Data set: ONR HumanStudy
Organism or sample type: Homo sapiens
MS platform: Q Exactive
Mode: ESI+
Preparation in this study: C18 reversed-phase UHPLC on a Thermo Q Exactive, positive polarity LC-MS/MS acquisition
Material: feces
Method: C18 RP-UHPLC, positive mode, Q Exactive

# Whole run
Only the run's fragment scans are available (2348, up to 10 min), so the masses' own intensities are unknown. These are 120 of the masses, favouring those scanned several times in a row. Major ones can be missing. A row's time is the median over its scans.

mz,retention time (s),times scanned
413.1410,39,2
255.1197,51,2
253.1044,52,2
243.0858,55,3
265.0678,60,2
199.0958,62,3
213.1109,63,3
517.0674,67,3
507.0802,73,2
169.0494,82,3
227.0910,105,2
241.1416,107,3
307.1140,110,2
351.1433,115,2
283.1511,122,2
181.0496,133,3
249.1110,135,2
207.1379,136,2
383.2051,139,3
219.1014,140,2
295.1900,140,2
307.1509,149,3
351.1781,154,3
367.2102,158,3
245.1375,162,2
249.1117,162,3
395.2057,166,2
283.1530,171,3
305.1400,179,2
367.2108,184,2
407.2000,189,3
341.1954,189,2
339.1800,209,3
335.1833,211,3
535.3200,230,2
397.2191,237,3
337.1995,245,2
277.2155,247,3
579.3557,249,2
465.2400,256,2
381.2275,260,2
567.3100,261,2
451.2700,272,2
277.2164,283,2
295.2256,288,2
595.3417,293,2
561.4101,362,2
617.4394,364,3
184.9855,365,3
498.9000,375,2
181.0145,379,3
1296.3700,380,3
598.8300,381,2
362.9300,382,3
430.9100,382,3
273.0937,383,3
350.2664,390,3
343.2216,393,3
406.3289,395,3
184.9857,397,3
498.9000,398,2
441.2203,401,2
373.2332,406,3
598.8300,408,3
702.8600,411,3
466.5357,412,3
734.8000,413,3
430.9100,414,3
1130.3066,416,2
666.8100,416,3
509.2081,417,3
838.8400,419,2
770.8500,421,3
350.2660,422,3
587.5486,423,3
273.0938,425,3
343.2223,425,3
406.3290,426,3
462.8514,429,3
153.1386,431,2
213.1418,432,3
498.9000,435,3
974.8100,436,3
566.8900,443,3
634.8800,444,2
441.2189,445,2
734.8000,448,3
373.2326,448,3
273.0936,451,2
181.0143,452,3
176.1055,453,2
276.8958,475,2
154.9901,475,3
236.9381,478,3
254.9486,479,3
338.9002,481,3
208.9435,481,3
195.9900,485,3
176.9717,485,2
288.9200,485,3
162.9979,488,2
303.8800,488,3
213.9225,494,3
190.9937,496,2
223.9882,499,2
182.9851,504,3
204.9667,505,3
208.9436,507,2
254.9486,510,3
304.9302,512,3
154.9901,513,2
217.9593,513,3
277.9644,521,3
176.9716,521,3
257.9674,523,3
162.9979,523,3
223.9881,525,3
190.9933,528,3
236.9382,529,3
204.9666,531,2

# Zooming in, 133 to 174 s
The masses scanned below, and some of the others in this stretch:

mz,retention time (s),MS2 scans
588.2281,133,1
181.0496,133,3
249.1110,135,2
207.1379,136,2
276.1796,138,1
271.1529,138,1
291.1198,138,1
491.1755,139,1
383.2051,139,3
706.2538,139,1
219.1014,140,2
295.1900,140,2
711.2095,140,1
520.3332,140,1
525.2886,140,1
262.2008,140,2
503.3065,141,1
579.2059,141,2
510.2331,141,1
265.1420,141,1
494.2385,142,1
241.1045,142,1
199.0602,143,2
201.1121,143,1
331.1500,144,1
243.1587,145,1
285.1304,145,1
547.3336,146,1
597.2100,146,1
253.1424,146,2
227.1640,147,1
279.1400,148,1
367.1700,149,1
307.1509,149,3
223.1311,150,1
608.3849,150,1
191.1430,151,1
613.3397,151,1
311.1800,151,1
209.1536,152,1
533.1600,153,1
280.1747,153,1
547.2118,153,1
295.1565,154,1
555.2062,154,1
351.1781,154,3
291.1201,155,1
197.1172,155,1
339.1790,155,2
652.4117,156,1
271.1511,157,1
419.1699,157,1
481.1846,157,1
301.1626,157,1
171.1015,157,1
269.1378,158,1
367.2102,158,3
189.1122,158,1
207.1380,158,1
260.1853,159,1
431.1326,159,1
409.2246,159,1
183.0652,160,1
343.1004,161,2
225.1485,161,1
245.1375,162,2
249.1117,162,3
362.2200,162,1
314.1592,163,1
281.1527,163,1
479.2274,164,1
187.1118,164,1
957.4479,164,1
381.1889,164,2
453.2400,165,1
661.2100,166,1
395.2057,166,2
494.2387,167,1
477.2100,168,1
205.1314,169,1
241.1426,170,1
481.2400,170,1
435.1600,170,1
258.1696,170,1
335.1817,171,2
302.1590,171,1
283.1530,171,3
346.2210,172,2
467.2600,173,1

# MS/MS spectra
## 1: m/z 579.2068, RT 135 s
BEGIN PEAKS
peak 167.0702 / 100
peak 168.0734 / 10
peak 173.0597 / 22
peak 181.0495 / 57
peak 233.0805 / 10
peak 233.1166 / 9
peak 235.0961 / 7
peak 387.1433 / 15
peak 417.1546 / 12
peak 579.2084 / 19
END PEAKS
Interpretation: The ion is C28H35O13+. Likely class: Lignan glycosides.
Structure candidates for C28H36O14 [M+H-H2O]+, most likely first:
COc1cc(C2OCC3(OC4OC(CO)C(O)C(O)C4O)C(c4cc(OC)c(O)c(OC)c4)OCC23)cc(OC)c1O, p=0.15
none of these, p=0.85

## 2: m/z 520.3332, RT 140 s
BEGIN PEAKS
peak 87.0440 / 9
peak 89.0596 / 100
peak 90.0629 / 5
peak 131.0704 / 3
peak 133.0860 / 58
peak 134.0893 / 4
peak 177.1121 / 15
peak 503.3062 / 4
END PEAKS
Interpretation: C22H46O12, seen as [M+NH4]+. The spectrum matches undecaethylene glycol, OCCOCCOCCOCCOCCOCCOCCOCCOCCOCCOCCO (MSI level 2). Belongs to Organooxygen compounds.

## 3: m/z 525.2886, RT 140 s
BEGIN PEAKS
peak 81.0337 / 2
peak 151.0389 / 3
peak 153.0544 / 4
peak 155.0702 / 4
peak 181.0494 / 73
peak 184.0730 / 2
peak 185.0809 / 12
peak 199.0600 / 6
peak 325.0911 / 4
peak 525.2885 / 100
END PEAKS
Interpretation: Appears at about the same time as scan 2, and the two masses fit one molecule, C22H46O12, as [M+NH4]+ there and [M+Na]+ here. [M+Na]+ of C22H46O12, probably undecaethylene glycol, OCCOCCOCCOCCOCCOCCOCCOCCOCCOCCOCCO. This ion alone may not settle the call.

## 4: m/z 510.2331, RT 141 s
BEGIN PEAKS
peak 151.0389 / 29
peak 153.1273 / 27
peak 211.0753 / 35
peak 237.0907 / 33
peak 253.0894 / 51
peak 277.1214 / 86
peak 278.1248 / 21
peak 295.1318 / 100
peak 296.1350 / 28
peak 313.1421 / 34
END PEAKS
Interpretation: The ion is C25H36NO10+.

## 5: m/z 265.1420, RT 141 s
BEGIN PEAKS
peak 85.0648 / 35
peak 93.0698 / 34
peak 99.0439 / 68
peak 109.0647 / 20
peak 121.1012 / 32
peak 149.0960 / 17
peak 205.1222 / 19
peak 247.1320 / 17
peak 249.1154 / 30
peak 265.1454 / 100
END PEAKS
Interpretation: Precursor loses H2O to 247.1320, C2H4O2 to 205.1222. Tentative formulas, best first: C15H21O4+ 0.84. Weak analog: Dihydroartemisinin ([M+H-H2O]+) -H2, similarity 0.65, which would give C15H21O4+.

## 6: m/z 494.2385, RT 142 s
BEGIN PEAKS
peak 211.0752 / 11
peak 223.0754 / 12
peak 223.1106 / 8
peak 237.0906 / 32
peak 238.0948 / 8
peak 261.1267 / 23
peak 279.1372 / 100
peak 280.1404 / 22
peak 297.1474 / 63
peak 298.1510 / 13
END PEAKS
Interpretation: The ion is C25H36NO9+.

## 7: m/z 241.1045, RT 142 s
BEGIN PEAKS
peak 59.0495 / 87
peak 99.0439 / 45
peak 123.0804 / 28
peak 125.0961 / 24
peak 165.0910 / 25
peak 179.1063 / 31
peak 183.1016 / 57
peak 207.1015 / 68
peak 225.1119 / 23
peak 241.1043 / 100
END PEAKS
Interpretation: Ion formula probably C10H18NaO5+.

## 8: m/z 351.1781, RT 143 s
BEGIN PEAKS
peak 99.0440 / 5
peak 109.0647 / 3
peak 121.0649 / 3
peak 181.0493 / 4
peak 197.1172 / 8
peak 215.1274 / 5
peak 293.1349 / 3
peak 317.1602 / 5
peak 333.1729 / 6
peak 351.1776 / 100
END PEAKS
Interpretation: Ion formula probably C17H28NaO6+.

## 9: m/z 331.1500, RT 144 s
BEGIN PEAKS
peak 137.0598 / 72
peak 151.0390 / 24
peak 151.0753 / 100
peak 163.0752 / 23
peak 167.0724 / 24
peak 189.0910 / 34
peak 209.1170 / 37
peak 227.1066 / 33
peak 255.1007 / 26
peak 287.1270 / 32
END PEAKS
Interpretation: Ion formula probably C19H23O5+. A better scan would help confirm this.

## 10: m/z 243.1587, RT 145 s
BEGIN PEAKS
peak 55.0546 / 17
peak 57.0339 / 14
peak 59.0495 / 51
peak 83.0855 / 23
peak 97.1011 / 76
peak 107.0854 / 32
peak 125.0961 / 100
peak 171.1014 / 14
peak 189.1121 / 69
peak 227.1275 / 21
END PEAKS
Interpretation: Precursor loses C6H10O4 to 97.1011. Likely formula C13H22O4 ([M+H]+, ion C13H23O4+).

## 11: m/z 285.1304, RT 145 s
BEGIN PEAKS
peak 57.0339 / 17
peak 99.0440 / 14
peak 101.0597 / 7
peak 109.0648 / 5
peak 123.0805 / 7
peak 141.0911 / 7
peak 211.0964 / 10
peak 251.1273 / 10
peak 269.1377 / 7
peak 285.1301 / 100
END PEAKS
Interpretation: Ion formula probably C14H21O6+. This ion alone may not settle the call.

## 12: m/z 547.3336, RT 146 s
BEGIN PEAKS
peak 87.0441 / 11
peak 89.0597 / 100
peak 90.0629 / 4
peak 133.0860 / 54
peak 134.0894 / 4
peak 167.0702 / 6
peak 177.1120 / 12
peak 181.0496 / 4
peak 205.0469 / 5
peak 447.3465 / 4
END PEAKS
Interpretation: [M+H]+ of C24H50O13, probably dodecaethylene glycol, OCCOCCOCCOCCOCCOCCOCCOCCOCCOCCOCCOCCO. Likely class: Organooxygen compounds.
Structure candidates for C24H50O13 [M+H]+, most likely first:
dodecaethylene glycol, OCCOCCOCCOCCOCCOCCOCCOCCOCCOCCOCCOCCO, p=0.81
none of these, p=0.19

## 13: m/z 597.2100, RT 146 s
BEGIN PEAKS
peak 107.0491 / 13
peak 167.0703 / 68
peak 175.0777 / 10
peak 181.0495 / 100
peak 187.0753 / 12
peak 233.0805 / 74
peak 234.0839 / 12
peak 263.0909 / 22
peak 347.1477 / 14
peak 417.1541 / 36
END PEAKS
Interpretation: [M+H]+ of C28H36O14; a weak lead is COc1cc(C(=O)C2COC(c3cc(OC)c(OC4OC(CO)C(O)C(O)C4O)c(OC)c3)C2CO)cc(OC)c1O or something close to it. Likely class: Lignan glycosides.

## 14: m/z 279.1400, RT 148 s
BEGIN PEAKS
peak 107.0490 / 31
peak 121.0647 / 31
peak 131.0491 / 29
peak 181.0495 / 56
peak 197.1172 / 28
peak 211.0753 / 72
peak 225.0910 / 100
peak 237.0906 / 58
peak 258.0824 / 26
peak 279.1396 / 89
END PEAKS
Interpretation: Ion formula probably C19H19O2+. A better scan would help confirm this.

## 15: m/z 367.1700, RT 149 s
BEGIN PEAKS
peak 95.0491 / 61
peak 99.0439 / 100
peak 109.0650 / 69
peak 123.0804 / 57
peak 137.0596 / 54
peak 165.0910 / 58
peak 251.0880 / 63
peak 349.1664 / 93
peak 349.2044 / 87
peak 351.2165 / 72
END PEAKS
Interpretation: Unknown.

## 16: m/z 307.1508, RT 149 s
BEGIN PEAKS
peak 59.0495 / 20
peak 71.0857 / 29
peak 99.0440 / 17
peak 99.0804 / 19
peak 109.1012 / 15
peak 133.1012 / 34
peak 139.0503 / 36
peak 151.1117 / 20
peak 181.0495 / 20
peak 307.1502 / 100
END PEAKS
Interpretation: Likely formula C15H24O5 ([M+Na]+, ion C15H24NaO5+).

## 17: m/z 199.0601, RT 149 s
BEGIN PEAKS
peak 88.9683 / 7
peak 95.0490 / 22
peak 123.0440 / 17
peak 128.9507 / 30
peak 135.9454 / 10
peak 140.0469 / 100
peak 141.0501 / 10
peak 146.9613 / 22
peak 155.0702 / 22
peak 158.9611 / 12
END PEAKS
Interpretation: Precursor loses CO2 to 155.0702. [M+H]+ of C9H10O5; a weak lead is Syringic acid, COc1cc(C(=O)O)cc(OC)c1O or something close to it. Likely class: Benzene and substituted derivatives.
Structure candidates for C9H10O5 [M+H]+, most likely first:
Syringic acid, COc1cc(C(=O)O)cc(OC)c1O, p=0.42
3-Hydroxy-4,5-dimethoxybenzoic acid, COc1cc(C(=O)O)cc(O)c1OC, p=0.18
none of these, p=0.40

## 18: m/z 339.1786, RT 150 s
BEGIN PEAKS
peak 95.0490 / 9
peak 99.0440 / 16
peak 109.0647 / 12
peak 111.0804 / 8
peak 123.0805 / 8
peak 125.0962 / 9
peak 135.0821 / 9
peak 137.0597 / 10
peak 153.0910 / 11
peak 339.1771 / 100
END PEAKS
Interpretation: Ion formula probably C18H27O6+. This spectrum alone may not be enough to confirm it.
Structure candidates for C18H26O6 [M+H]+, most likely first:
bis(3-hydroxy-2,2-dimethylpropyl) benzene-1,4-dicarboxylate, CC(C)(CO)COC(=O)c1ccc(C(=O)OCC(C)(C)CO)cc1, p=0.10
bis(5-hydroxypentyl) benzene-1,4-dicarboxylate, O=C(OCCCCCO)c1ccc(C(=O)OCCCCCO)cc1, p=0.06
none of these, p=0.84

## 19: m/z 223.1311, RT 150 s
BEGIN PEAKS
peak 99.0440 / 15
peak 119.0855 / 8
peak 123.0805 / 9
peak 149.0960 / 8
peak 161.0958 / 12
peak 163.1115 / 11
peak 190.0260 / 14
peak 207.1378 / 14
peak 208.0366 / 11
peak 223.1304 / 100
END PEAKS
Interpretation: Reads as inorganic or metal-containing ion. A better scan would help confirm this.

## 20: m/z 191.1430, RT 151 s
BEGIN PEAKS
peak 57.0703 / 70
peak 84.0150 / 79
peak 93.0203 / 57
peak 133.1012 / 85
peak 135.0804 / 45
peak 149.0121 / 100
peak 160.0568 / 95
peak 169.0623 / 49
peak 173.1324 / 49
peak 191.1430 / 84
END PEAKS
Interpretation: Precursor loses H2O to 173.1324. The ion is C13H19O+. Some main peaks are unassigned, so the spectrum may be mixed.

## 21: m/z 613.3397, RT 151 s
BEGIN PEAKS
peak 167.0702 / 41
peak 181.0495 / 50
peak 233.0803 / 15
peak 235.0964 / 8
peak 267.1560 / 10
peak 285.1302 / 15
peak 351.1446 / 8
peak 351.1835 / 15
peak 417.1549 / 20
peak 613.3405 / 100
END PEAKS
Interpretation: [M+Na]+ of C26H54O14, probably HO-PEG13-OH, OCCOCCOCCOCCOCCOCCOCCOCCOCCOCCOCCOCCOCCO. This ion alone may not settle the call.

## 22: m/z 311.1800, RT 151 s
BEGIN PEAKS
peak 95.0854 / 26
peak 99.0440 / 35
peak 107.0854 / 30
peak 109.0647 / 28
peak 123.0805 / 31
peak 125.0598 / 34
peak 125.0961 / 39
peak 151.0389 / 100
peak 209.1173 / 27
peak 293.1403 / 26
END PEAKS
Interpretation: No annotation.

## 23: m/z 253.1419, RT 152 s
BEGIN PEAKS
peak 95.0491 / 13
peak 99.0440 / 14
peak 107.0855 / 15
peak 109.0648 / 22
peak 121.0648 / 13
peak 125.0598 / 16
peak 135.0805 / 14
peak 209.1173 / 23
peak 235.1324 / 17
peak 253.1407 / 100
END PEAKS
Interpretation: Precursor loses H2O to 235.1324, C6H10O4 to 107.0855. Ion formula probably C14H21O4+. A better scan would help confirm this.

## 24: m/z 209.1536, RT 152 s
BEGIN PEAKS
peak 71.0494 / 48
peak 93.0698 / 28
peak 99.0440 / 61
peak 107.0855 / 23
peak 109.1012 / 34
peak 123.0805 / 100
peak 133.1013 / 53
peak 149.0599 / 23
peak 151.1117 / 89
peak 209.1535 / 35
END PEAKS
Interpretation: Likely formula C13H20O2 ([M+H]+, ion C13H21O2+).
Structure candidates for C13H20O2 [M+H]+, most likely first:
CC(=O)C=CC12OC1(C)CCCC2(C)C, p=0.22
3,5,5-trimethyl-4-(3-oxobutyl)cyclohex-2-en-1-one, CC(=O)CCC1C(C)=CC(=O)CC1(C)C, p=0.09
none of these, p=0.69

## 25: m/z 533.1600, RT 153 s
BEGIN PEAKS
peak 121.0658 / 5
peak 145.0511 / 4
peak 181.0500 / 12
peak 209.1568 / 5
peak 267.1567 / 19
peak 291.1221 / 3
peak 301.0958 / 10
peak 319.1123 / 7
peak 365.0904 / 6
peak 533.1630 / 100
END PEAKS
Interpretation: Likely formula C24H30O12 ([M+Na]+, ion C24H30NaO12+). A better scan would help confirm this.

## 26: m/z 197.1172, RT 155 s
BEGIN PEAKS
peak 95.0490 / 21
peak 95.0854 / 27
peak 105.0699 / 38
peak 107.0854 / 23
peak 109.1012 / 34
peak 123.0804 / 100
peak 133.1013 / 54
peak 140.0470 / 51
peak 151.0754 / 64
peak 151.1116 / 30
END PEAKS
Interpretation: The ion is C11H17O3+.

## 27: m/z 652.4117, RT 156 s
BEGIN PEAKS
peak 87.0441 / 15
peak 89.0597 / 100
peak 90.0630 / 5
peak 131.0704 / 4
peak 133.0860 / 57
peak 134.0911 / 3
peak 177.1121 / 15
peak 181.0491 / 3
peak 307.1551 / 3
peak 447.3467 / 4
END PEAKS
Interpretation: [M+NH4]+ of C28H58O15. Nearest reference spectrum HO-PEG14-OH, OCCOCCOCCOCCOCCOCCOCCOCCOCCOCCOCCOCCOCCOCCO; the fit is partial, so an isomer is as likely.

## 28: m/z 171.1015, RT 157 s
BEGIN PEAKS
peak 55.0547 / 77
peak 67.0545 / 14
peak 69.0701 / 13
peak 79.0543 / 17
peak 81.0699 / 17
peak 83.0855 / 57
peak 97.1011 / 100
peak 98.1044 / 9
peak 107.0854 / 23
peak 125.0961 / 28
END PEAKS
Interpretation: The ion is C9H15O3+.

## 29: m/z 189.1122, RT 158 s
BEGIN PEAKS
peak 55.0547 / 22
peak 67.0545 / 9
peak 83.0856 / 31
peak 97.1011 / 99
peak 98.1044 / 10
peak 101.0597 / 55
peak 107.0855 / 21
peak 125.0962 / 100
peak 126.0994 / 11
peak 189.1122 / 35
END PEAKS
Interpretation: The ion is C9H17O4+. Likely class: Fatty Acyls. Possibly formed in the source.

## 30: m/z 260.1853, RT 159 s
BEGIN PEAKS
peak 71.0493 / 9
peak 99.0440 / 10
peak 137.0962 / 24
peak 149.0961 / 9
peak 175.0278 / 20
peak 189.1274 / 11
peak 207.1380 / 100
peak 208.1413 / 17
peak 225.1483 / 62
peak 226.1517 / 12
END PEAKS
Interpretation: Likely formula C13H22O4 ([M+NH4]+, ion C13H26NO4+).

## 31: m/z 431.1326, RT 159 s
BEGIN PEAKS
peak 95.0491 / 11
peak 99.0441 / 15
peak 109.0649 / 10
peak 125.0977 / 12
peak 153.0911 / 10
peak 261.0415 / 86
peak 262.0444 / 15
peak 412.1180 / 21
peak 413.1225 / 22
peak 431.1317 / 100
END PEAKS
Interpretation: Formula only (level 4): C22H22O9, [M+H]+.

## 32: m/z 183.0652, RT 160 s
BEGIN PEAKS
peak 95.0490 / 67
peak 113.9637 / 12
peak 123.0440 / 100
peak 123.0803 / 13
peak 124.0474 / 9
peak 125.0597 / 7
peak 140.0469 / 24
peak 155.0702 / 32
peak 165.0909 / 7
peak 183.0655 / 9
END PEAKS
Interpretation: Likely formula C9H10O4 ([M+H]+, ion C9H11O4+).
Structure candidates for C9H10O4 [M+H]+, most likely first:
Syringaldehyde, COc1cc(C=O)cc(OC)c1O, p=0.14
5-hydroxy-2,4-dimethoxybenzaldehyde, COc1cc(OC)c(C=O)cc1O, p=0.03
4-hydroxy-2,5-dimethoxybenzaldehyde, COc1cc(C=O)c(OC)cc1O, p=0.03
none of these, p=0.80

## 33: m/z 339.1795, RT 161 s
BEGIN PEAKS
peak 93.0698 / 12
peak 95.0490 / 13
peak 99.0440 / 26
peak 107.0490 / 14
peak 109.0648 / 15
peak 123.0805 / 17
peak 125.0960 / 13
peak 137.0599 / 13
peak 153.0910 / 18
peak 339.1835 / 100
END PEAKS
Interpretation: Tentative formulas, best first: C18H27O6+ 0.35.

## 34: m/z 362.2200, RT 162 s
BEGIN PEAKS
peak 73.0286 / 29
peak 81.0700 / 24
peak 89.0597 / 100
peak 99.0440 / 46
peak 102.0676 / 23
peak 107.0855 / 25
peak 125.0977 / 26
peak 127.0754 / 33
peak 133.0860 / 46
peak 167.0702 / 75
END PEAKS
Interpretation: Small ions: 89.0597 C4H9O2+, 81.0700 C6H9+, 73.0286 C3H5O2+. Commonly read as 89.0597 (polyethylene glycol unit), though other structures fit.

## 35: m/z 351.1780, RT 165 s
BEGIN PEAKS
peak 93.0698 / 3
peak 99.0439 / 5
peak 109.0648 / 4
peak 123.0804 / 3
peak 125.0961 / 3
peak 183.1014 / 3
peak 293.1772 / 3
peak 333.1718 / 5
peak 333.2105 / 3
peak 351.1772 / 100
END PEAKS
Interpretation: Likely formula C17H28O6 ([M+Na]+, ion C17H28NaO6+). A better scan would help confirm this.

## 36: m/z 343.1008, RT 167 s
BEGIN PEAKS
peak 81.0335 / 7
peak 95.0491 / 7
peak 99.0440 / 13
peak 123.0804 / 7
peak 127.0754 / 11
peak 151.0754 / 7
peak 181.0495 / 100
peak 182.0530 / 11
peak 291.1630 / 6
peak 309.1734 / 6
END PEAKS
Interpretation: Precursor loses C6H10O5 to 181.0495. Ion formula probably C15H19O9+.

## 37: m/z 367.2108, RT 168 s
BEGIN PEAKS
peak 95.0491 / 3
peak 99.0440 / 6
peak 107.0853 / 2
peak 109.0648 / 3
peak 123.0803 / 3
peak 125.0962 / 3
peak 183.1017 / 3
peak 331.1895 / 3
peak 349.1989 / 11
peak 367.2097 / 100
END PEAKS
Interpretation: Precursor loses H2O to 349.1989, 2 H2O to 331.1895. Ion formula probably C18H32NaO6+.

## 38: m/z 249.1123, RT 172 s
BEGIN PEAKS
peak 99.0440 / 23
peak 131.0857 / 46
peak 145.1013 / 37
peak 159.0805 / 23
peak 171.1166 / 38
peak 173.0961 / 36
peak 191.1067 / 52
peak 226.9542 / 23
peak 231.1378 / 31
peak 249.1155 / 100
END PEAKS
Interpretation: Small ions: 145.1013 C11H13+, 131.0857 C10H11+. Tentative formulas, best first: C14H17O4+ 0.81.

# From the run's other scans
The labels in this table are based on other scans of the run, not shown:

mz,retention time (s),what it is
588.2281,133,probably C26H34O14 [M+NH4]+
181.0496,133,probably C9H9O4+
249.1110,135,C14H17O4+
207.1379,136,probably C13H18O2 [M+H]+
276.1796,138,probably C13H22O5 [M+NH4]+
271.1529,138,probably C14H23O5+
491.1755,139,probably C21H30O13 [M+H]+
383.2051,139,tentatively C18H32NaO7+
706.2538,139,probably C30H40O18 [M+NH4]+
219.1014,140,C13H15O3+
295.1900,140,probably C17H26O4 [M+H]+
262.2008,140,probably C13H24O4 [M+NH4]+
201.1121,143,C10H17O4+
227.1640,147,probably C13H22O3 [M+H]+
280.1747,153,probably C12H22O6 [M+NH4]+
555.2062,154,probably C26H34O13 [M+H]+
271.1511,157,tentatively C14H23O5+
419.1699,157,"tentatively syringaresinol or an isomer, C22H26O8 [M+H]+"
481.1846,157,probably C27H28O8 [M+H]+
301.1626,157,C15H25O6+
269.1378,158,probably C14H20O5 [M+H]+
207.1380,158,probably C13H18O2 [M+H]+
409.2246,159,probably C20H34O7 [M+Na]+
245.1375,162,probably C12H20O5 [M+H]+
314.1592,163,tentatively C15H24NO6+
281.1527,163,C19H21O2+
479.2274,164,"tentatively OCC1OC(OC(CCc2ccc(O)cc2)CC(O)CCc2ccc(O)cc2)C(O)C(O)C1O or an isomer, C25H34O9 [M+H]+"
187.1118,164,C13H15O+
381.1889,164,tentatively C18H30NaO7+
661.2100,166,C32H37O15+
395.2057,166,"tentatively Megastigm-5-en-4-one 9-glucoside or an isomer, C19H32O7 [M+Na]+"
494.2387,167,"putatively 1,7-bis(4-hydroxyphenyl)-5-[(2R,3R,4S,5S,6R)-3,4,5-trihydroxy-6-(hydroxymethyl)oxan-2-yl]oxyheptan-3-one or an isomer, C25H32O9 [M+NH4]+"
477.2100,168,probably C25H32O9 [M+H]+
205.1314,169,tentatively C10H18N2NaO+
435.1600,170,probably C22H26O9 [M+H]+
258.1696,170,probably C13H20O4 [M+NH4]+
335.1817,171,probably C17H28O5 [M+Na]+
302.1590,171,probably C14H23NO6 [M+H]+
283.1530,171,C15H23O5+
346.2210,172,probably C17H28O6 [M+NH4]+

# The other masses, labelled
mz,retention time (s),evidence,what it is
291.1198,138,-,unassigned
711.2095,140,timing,probably [M+Na]+ of the molecule that gives 706.2538 (C30H40O18)
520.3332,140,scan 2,"putatively undecaethylene glycol, C22H46O12 [M+NH4]+, usually a lab contaminant"
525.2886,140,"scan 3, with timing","probably [M+Na]+ of the molecule that gives 520.3332 (putatively undecaethylene glycol), usually a lab contaminant"
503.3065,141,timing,"probably [M+H]+ of the molecule that gives 520.3332 (putatively undecaethylene glycol), usually a lab contaminant"
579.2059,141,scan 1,C28H35O13+
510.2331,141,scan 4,C25H36NO10+
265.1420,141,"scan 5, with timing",probably [M+Na]+ of the molecule that gives 243.1587 (C13H22O4)
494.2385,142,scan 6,C25H36NO9+
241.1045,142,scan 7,tentatively C10H18NaO5+
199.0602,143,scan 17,"tentatively Syringic acid or an isomer, C9H10O5 [M+H]+"
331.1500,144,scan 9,tentatively C19H23O5+
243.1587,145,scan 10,probably C13H22O4 [M+H]+
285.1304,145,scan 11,tentatively C14H21O6+
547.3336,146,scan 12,"likely dodecaethylene glycol, C24H50O13 [M+H]+, usually a lab contaminant"
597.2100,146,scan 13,"tentatively COc1cc(C(=O)C2COC(c3cc(OC)c(OC4OC(CO)C(O)C(O)C4O)c(OC)c3)C2CO)cc(OC)c1O or an isomer, C28H36O14 [M+H]+"
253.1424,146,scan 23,tentatively C14H21O4+
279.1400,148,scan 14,tentatively C19H19O2+
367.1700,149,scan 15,unassigned
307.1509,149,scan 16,probably C15H24O5 [M+Na]+
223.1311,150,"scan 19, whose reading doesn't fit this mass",unassigned
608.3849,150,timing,"probably [M+NH4]+ of the molecule that gives 613.3397 (likely HO-PEG13-OH), usually a lab contaminant"
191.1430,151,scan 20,probably C13H19O+ (the spectrum may be mixed)
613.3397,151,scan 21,"likely HO-PEG13-OH, C26H54O14 [M+Na]+, usually a lab contaminant"
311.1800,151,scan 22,unassigned
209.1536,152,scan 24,probably C13H20O2 [M+H]+
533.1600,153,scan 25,probably C24H30O12 [M+Na]+
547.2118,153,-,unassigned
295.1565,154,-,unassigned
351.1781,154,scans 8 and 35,probably C17H28O6 [M+Na]+
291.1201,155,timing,probably [M+Na]+ of the molecule that gives 269.1378 (C14H20O5)
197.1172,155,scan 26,C11H17O3+
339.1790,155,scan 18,tentatively C18H27O6+
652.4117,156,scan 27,"tentatively HO-PEG14-OH or an isomer, C28H58O15 [M+NH4]+, usually a lab contaminant"
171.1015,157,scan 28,C9H15O3+
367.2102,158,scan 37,tentatively C18H32NaO6+
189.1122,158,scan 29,C9H17O4+
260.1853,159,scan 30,probably C13H22O4 [M+NH4]+
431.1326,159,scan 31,probably C22H22O9 [M+H]+
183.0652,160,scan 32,probably C9H10O4 [M+H]+
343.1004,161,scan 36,tentatively C15H19O9+
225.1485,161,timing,probably [M+H-H2O]+ of the molecule that gives 260.1853 (C13H22O4)
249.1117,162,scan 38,unassigned
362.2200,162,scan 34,unassigned
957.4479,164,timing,probably [2M+H]+ of the molecule that gives 479.2274 (C25H34O9)
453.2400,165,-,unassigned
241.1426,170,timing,probably [M+H]+ of the molecule that gives 258.1696 (C13H20O4)
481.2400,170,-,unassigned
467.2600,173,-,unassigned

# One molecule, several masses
- At 139 s, 2 masses probably come from one molecule, C30H40O18: 706.2538 [M+NH4]+ and 711.2095 [M+Na]+.
- At 140 s, 3 masses probably come from one molecule, putatively undecaethylene glycol (C22H46O12), usually a lab contaminant: 520.3332 [M+NH4]+, 503.3065 [M+H]+ and 525.2886 [M+Na]+.
- At 145 s, 2 masses probably come from one molecule, C13H22O4: 243.1587 [M+H]+ and 265.1420 [M+Na]+.
- At 151 s, 2 masses probably come from one molecule, likely HO-PEG13-OH (C26H54O14), usually a lab contaminant: 613.3397 [M+Na]+ and 608.3849 [M+NH4]+.
- At 158 s, 2 masses probably come from one molecule, C14H20O5: 269.1378 [M+H]+ and 291.1201 [M+Na]+.
- At 159 s, 2 masses probably come from one molecule, C13H22O4: 260.1853 [M+NH4]+ and 225.1485 [M+H-H2O]+.
- At 164 s, 2 masses probably come from one molecule, tentatively OCC1OC(OC(CCc2ccc(O)cc2)CC(O)CCc2ccc(O)cc2)C(O)C(O)C1O or an isomer (C25H34O9): 479.2274 [M+H]+ and 957.4479 [2M+H]+.
- At 170 s, 2 masses probably come from one molecule, C13H20O4: 258.1696 [M+NH4]+ and 241.1426 [M+H]+.